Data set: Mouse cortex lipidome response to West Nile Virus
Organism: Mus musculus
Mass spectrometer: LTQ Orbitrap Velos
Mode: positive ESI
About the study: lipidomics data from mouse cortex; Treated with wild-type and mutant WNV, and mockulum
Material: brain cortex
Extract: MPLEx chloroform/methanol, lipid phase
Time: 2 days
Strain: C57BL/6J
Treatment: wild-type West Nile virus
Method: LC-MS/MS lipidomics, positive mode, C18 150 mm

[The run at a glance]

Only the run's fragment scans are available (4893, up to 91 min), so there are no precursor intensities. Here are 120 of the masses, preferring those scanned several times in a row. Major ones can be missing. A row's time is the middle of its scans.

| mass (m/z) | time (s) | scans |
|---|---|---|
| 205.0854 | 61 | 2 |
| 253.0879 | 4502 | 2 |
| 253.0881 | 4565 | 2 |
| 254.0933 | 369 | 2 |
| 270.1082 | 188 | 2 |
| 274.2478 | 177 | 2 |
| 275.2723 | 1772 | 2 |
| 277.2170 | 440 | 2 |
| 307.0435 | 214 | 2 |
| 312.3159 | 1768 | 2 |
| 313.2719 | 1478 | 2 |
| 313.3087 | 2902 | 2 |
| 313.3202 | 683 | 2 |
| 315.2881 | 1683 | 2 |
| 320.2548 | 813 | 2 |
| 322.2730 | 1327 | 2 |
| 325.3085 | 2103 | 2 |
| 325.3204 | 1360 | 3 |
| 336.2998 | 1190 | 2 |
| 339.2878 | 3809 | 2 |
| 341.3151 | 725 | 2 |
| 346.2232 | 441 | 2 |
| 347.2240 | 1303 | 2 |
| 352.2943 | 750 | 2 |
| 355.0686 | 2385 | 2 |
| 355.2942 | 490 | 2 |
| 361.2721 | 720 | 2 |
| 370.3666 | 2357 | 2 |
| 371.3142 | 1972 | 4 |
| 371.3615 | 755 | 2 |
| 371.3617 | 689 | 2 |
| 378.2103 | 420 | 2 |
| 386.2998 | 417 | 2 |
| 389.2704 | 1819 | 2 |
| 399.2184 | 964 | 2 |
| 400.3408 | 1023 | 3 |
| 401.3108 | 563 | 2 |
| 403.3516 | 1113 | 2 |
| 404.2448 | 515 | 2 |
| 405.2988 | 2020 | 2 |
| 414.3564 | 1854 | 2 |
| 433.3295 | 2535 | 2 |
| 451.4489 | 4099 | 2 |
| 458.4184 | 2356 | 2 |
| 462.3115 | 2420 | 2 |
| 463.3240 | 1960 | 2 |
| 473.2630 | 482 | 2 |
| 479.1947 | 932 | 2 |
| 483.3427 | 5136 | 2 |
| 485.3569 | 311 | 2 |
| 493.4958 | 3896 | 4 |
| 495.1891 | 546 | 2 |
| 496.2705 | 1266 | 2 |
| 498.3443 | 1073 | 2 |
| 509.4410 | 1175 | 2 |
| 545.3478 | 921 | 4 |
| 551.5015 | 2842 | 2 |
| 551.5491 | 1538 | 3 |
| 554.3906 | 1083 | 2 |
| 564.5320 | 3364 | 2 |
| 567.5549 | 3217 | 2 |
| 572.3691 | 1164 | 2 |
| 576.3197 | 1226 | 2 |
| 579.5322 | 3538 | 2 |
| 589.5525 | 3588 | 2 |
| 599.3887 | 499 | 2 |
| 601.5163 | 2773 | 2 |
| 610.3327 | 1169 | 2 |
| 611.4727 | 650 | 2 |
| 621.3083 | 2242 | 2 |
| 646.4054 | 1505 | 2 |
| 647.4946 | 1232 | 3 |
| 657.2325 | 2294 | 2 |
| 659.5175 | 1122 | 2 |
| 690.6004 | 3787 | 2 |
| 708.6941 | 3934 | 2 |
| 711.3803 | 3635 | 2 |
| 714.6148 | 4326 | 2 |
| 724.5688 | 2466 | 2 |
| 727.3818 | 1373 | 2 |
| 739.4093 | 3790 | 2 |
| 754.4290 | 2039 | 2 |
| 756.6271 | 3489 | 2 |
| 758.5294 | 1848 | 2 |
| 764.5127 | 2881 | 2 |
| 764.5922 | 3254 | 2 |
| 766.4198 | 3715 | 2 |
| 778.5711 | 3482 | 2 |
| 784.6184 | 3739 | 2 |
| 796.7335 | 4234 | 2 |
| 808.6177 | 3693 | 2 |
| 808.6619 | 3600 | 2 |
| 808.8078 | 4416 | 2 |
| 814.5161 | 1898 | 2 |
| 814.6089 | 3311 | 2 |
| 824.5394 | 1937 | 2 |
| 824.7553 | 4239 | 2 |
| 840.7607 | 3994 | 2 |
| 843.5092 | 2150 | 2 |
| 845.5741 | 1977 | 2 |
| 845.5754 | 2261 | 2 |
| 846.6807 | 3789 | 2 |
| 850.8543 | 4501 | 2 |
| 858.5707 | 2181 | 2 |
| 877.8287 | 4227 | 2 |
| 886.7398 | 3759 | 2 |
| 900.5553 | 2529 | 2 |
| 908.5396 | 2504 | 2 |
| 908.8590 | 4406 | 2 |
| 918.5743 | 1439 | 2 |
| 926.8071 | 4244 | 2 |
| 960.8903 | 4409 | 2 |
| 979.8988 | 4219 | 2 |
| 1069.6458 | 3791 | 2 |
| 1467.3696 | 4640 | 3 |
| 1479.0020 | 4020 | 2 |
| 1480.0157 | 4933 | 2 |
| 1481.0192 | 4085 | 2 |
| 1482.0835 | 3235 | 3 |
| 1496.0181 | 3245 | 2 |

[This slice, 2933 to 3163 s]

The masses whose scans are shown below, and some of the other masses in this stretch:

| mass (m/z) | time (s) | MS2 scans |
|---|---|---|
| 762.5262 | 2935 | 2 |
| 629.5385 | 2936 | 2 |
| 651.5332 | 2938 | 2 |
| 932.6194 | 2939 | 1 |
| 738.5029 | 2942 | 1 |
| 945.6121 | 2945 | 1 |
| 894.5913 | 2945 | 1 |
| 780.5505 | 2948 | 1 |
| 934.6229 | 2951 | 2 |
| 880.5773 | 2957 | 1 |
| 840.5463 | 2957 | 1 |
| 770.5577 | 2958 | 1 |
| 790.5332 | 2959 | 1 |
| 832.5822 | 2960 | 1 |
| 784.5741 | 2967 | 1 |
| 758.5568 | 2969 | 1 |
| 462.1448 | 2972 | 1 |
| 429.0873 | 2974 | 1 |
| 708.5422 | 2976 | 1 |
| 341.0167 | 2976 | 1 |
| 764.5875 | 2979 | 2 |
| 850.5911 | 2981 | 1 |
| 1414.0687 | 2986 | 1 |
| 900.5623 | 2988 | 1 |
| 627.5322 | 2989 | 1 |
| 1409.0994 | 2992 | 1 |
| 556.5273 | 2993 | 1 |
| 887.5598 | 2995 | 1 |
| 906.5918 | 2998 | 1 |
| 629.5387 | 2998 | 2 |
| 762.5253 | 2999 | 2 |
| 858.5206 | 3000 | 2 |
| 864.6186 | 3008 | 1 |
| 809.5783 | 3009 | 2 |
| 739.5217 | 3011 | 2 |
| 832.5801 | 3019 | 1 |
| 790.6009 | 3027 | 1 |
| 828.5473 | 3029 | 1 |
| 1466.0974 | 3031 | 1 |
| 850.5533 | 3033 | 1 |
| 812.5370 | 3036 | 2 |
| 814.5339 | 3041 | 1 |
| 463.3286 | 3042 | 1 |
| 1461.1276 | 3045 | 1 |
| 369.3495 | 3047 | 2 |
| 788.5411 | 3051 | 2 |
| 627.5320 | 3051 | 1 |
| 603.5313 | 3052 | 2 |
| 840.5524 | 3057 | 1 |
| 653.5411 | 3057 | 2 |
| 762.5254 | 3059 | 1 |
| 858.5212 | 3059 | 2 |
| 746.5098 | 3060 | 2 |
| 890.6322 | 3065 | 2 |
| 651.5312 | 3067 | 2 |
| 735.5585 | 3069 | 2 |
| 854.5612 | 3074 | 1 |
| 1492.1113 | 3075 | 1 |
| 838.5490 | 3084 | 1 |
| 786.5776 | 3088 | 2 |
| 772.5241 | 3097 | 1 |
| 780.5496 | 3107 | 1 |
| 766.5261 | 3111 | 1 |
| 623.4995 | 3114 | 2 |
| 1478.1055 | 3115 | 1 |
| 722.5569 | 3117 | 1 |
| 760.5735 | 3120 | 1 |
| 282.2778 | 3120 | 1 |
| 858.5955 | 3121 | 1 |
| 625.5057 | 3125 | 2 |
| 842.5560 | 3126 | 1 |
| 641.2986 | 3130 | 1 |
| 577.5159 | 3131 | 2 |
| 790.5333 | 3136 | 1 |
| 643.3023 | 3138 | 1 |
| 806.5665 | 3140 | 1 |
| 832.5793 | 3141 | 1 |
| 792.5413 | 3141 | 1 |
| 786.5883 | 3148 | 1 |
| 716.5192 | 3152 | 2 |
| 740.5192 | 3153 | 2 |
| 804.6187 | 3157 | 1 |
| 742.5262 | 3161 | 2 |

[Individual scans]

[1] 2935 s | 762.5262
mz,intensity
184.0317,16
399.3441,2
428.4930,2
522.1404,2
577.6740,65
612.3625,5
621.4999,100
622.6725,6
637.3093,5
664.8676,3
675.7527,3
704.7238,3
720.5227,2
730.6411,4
Likely formula C40H76NO10P ([M+H]+, ion C40H77NO10P+). (p = 0.93). Likely class: Glycerophospholipids. This scan alone may not settle the call.
Peaks: 621.4999: C38H70O4P+ (C2H7NO6 lost)

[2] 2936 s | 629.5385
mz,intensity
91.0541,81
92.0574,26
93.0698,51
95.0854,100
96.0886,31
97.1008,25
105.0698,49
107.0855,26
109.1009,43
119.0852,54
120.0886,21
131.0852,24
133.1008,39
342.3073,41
By mass alone: 133.1008 C10H13+, 131.0852 C10H11+, 119.0852 C9H11+, 109.1009 C8H13+, 107.0855 C8H11+, 105.0698 C8H9+, 97.1008 C7H13+, 95.0854 C7H11+, 93.0698 C7H9+, 91.0541 C7H7+. Commonly read as 91.0541 (benzyl or tropylium), though other structures fit.

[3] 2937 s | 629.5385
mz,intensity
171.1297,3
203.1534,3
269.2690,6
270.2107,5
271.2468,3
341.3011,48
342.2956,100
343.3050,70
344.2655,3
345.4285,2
Tentative composition C41H71O4+. The selected precursor is its M+2 isotope peak.

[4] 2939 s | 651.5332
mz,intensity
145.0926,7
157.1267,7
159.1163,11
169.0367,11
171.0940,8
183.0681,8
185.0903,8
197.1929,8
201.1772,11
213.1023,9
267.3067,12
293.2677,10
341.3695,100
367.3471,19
Ion formula C43H71O4+; adduct and structure open. This scan alone may not settle the call. Much of the strong signal is not assigned to this ion.

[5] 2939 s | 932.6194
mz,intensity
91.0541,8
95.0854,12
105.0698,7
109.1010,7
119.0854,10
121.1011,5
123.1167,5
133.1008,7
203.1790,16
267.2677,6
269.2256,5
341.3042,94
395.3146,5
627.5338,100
By mass alone: 133.1008 C10H13+, 123.1167 C9H15+, 121.1011 C9H13+, 119.0854 C9H11+, 109.1010 C8H13+, 105.0698 C8H9+, 95.0854 C7H11+, 91.0541 C7H7+.

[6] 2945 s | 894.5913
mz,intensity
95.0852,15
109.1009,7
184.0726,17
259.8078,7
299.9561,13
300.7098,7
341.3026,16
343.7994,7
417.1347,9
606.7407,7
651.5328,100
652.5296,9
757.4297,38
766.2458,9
By mass alone: 109.1009 C8H13+, 95.0852 C7H11+.

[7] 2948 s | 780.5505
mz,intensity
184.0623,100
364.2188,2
Tentative composition C44H79NO8P+. This scan alone may not settle the call. Much of the strong signal is not assigned to this ion.

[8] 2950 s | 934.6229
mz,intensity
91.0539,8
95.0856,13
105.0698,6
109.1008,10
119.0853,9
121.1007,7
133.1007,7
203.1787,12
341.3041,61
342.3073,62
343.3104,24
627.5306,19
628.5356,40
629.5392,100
By mass alone: 133.1007 C10H13+, 121.1007 C9H13+, 119.0853 C9H11+, 109.1008 C8H13+, 105.0698 C8H9+, 95.0856 C7H11+, 91.0539 C7H7+.

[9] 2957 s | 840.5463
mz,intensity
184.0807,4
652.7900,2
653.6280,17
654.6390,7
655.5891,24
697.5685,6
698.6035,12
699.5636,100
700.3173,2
Tentative composition C49H79NO8P+. This scan alone may not settle the call. (p = 0.73)

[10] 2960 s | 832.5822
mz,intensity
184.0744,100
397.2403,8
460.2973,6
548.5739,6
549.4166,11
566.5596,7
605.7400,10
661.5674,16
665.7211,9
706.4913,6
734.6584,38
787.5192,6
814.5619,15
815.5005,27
PC 40:7, C48H82NO8P, [M+H]+; phosphatidylcholine by its class-specific fragments. Only the total of carbons and double bonds is known.
Peaks: 460.2973: C27H43NO3P+; 548.5739: C37H74NO+; 661.5674: C42H78O3P+ (C6H5NO5 lost)

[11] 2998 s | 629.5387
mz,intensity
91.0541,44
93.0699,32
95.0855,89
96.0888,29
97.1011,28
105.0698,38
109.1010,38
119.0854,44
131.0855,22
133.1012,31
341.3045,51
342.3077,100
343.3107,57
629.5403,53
By mass alone: 133.1012 C10H13+, 131.0855 C10H11+, 119.0854 C9H11+, 109.1010 C8H13+, 105.0698 C8H9+, 97.1011 C7H13+, 95.0855 C7H11+, 93.0699 C7H9+, 91.0541 C7H7+. Commonly read as 91.0541 (benzyl or tropylium), though other structures fit.

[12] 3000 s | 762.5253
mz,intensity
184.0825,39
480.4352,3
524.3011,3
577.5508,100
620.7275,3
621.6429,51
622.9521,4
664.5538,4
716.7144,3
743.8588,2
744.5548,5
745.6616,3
Tentative composition C40H77NO10P+. This scan alone may not settle the call.

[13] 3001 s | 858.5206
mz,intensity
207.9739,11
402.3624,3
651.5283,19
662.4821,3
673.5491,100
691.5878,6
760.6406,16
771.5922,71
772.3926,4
Likely formula C46H78NO10P ([M+Na]+, ion C46H78NNaO10P+). (p = 0.91). Likely class: Glycerophospholipids. This scan alone may not settle the call.
Peaks: 673.5491: C44H74NaO3+ (C2H4NO7P lost)

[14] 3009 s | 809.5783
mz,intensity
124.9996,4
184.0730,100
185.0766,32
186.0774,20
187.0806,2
Tentatively the lipid PE 40:6 (C45H78NO8P, [M+NH4]+). This scan alone may not settle the call. (p = 0.65).
Peaks: 124.9996: C2H6O4P+; 184.0730: C5H15NO4P+

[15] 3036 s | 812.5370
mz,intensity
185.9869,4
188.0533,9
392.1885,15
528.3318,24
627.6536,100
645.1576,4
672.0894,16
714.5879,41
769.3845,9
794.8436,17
Tentative composition C44H79NO10P+. This scan alone may not settle the call. Much of the strong signal is not assigned to this ion.

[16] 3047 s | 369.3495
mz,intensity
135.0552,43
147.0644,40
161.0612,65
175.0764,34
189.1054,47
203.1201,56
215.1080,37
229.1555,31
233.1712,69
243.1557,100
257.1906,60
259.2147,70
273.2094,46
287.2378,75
Ion formula C27H45+; adduct and structure open. This scan alone may not settle the call. Much of the strong signal is not assigned to this ion.

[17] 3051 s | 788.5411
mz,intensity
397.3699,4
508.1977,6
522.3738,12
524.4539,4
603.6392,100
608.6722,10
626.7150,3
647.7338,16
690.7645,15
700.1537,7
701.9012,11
Tentative composition C42H79NO10P+. Much of the strong signal is not assigned to this ion.

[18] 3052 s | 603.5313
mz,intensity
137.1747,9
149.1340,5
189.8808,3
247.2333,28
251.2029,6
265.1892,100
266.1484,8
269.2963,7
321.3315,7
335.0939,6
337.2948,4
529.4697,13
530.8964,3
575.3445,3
Ion formula C39H71O4+; adduct and structure open. This scan alone may not settle the call.

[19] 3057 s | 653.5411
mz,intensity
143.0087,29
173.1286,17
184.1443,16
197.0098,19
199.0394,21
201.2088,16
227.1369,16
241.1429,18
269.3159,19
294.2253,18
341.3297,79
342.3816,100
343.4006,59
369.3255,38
Tentative composition C43H71O4+. The selected precursor is its M+2 isotope peak.

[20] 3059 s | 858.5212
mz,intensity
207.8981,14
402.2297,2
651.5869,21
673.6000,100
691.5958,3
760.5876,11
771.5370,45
Ion formula C46H78NNaO10P+; adduct and structure open. This scan alone may not settle the call. Much of the strong signal is not assigned to this ion.

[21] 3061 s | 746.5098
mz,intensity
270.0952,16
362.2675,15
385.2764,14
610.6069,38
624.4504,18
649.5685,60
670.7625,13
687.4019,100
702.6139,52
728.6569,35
Tentative composition C43H73NO7P+.

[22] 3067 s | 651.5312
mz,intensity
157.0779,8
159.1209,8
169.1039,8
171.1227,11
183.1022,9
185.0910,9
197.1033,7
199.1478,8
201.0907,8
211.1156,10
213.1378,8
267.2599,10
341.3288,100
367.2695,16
Ion formula C43H71O4+; adduct and structure open. This scan alone may not settle the call. Much of the strong signal is not assigned to this ion.

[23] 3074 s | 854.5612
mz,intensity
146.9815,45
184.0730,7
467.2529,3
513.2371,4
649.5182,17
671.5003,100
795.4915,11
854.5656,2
Likely formula C48H82NO8P ([M+Na]+, ion C48H82NNaO8P+). (p = 0.87). Likely class: Glycerophospholipids.
Peaks: 146.9815: C2H5NaO4P+; 795.4915: C45H73NaO8P+ (C3H9N lost); 854.5656: C48H82NNaO8P+ precursor

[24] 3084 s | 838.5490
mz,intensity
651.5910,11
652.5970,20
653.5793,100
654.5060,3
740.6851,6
Tentative composition C46H79NO10P+. The selected precursor is its M+2 isotope peak. (p = 0.72)

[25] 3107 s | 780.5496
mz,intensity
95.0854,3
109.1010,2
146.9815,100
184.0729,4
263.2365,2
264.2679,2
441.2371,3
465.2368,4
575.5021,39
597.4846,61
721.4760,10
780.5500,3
Likely formula C42H80NO8P ([M+Na]+, ion C42H80NNaO8P+). (p = 0.83).
Peaks: 146.9815: C2H5NaO4P+; 721.4760: C39H71NaO8P+ (C3H9N lost); 780.5500: C42H80NNaO8P+ precursor

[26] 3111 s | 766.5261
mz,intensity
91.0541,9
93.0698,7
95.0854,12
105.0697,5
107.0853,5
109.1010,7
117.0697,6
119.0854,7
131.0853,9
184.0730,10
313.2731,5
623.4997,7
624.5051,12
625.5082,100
Tentative composition C43H75NO8P+. The selected precursor is its M+2 isotope peak. (p = 0.85)

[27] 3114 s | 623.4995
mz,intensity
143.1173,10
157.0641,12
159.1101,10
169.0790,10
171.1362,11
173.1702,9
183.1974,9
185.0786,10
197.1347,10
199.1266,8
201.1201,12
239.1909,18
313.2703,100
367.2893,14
Ion formula C41H67O4+; adduct and structure open. This scan alone may not settle the call. Much of the strong signal is not assigned to this ion.

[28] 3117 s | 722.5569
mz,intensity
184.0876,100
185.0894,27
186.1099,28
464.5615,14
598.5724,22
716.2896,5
Tentative composition C39H79NO8P+. The selected precursor is its M+2 isotope peak. (p = 0.69)

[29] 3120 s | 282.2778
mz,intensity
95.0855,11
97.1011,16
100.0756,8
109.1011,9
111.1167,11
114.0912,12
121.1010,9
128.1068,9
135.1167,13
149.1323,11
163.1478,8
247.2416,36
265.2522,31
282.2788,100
Tentatively the lipid FA 18:1 amide (C18H35NO, [M+H]+). (p = 0.53).
Peaks: 95.0855: C7H11+ (C11H25NO lost); 97.1011: C7H13+ (C11H23NO lost); 100.0756: C5H10NO+ (C13H26 lost); 109.1011: C8H13+ (C10H23NO lost); 111.1167: C8H15+ (C10H21NO lost); 114.0912: C6H12NO+ (C12H24 lost); 121.1010: C9H13+; 128.1068: C7H14NO+ (C11H22 lost); 135.1167: C10H15+; 149.1323: C11H17+; 247.2416: C18H31+ (H2O + NH3 lost); 265.2522: C18H33O+ (NH3 lost); 282.2788: C18H36NO+ precursor

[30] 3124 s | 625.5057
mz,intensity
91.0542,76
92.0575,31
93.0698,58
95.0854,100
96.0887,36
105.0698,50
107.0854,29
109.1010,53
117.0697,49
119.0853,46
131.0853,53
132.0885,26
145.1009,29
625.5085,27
Tentative composition C41H67O4+. The selected precursor is its M+2 isotope peak. (p = 0.52)

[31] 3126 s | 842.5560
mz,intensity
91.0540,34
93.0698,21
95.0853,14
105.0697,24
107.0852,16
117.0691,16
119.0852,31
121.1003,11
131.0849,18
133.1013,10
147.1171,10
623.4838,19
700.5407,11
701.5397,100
Tentative composition C49H79NO8P+. The selected precursor is its M+2 isotope peak. (p = 0.74)

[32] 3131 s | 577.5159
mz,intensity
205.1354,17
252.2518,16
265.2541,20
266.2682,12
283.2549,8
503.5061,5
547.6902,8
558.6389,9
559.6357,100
Ion formula C37H69O4+; adduct and structure open. This scan alone may not settle the call.

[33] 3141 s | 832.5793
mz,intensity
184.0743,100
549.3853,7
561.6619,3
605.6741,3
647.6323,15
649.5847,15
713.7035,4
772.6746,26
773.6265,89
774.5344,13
Level 3: PC 40:7 | C48H82NO8P | [M+H]+.

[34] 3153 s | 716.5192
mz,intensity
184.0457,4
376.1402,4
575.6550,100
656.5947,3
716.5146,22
Ion formula C39H75NO8P+; adduct and structure open. This scan alone may not settle the call. Much of the strong signal is not assigned to this ion.

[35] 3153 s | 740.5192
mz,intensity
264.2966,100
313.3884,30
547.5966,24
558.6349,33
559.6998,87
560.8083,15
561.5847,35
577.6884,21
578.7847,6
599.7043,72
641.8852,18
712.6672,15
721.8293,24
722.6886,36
Tentative composition C41H75NO8P+.

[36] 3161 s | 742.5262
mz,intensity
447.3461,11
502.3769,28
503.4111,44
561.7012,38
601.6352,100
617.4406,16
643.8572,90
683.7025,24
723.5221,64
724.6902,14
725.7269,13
Tentative composition C41H75NO8P+. The selected precursor is its M+2 isotope peak.

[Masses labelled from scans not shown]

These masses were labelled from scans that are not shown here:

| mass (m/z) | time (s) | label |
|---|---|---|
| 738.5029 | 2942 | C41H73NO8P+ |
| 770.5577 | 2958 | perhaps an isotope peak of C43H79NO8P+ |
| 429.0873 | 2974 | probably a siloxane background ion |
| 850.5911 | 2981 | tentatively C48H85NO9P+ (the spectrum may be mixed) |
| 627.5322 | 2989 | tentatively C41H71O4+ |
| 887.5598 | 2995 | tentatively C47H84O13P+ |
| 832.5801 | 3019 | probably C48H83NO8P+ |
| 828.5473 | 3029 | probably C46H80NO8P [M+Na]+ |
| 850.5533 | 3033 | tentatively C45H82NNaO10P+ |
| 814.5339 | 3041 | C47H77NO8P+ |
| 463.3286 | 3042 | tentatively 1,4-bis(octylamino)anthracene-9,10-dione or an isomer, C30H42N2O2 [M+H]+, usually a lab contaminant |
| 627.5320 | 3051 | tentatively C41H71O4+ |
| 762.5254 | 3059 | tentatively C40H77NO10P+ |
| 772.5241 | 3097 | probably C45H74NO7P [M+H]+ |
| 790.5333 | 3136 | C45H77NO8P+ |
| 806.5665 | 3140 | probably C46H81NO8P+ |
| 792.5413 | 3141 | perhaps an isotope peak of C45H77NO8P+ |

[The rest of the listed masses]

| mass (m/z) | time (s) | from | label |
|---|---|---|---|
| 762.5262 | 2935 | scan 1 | probably C40H76NO10P [M+H]+ |
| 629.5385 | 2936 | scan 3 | perhaps an isotope peak of C41H71O4+ |
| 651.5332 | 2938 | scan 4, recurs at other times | probably C43H71O4+ (the spectrum may be mixed) (perhaps background, or a peak's tail) |
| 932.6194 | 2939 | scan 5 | unassigned |
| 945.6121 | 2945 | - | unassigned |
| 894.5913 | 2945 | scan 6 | unassigned |
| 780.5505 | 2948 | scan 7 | tentatively C44H79NO8P+ (the spectrum may be mixed) |
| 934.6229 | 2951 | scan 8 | unassigned |
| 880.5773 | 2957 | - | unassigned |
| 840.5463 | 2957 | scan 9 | tentatively C49H79NO8P+ |
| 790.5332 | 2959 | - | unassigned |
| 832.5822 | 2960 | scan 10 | PC 40:7, C48H82NO8P [M+H]+ |
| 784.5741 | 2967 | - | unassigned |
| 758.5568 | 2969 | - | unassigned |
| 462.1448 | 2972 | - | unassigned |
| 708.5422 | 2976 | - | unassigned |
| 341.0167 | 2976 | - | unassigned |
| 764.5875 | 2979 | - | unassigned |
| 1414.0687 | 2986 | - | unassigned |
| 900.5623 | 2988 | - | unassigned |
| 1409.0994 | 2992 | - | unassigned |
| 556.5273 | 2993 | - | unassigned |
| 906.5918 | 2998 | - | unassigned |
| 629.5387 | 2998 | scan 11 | unassigned |
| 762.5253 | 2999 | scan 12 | tentatively C40H77NO10P+ |
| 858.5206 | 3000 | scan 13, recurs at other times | probably C46H78NO10P [M+Na]+ (perhaps background, or a peak's tail) |
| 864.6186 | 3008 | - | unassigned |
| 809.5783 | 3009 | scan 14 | tentatively PE 40:6, C45H78NO8P [M+NH4]+ |
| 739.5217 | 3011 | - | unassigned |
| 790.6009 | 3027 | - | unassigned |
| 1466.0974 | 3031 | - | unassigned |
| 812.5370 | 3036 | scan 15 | tentatively C44H79NO10P+ (the spectrum may be mixed) |
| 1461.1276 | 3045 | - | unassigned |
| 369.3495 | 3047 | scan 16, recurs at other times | probably C27H45+ (the spectrum may be mixed) (perhaps background, or a peak's tail) |
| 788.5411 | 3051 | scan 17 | tentatively C42H79NO10P+ (the spectrum may be mixed) |
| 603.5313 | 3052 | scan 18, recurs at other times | probably C39H71O4+ (perhaps background, or a peak's tail) |
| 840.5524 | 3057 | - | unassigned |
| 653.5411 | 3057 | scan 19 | perhaps an isotope peak of C43H71O4+ |
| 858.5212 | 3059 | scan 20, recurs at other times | probably C46H78NNaO10P+ (the spectrum may be mixed) (perhaps background, or a peak's tail) |
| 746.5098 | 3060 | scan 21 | tentatively C43H73NO7P+ |
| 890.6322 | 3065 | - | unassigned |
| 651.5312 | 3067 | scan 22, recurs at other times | probably C43H71O4+ (the spectrum may be mixed) (perhaps background, or a peak's tail) |
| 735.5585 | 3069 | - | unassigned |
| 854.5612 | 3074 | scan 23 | probably C48H82NO8P [M+Na]+ |
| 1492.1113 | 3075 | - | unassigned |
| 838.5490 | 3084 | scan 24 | perhaps an isotope peak of C46H79NO10P+ |
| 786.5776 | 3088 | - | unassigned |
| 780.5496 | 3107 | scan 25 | probably C42H80NO8P [M+Na]+ |
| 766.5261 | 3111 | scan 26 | perhaps an isotope peak of C43H75NO8P+ |
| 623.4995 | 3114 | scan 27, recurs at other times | probably C41H67O4+ (the spectrum may be mixed) (perhaps background, or a peak's tail) |
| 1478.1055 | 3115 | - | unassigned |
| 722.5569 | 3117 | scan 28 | perhaps an isotope peak of C39H79NO8P+ |
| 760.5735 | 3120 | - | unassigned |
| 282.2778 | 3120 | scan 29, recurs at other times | tentatively FA 18:1 amide, C18H35NO [M+H]+, usually a lab contaminant (perhaps background, or a peak's tail) |
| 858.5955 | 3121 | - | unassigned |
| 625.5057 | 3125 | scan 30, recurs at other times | perhaps an isotope peak of C41H67O4+ (perhaps background, or a peak's tail) |
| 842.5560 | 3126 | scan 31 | perhaps an isotope peak of C49H79NO8P+ |
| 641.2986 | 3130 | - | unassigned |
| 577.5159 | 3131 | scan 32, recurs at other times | probably C37H69O4+ (perhaps background, or a peak's tail) |
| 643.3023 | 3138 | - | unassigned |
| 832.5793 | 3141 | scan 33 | PC 40:7, C48H82NO8P [M+H]+ |
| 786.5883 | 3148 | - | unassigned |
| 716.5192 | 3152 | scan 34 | probably C39H75NO8P+ (the spectrum may be mixed) |
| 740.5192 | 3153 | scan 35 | tentatively C41H75NO8P+ |
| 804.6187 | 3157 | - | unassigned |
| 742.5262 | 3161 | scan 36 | perhaps an isotope peak of C41H75NO8P+ |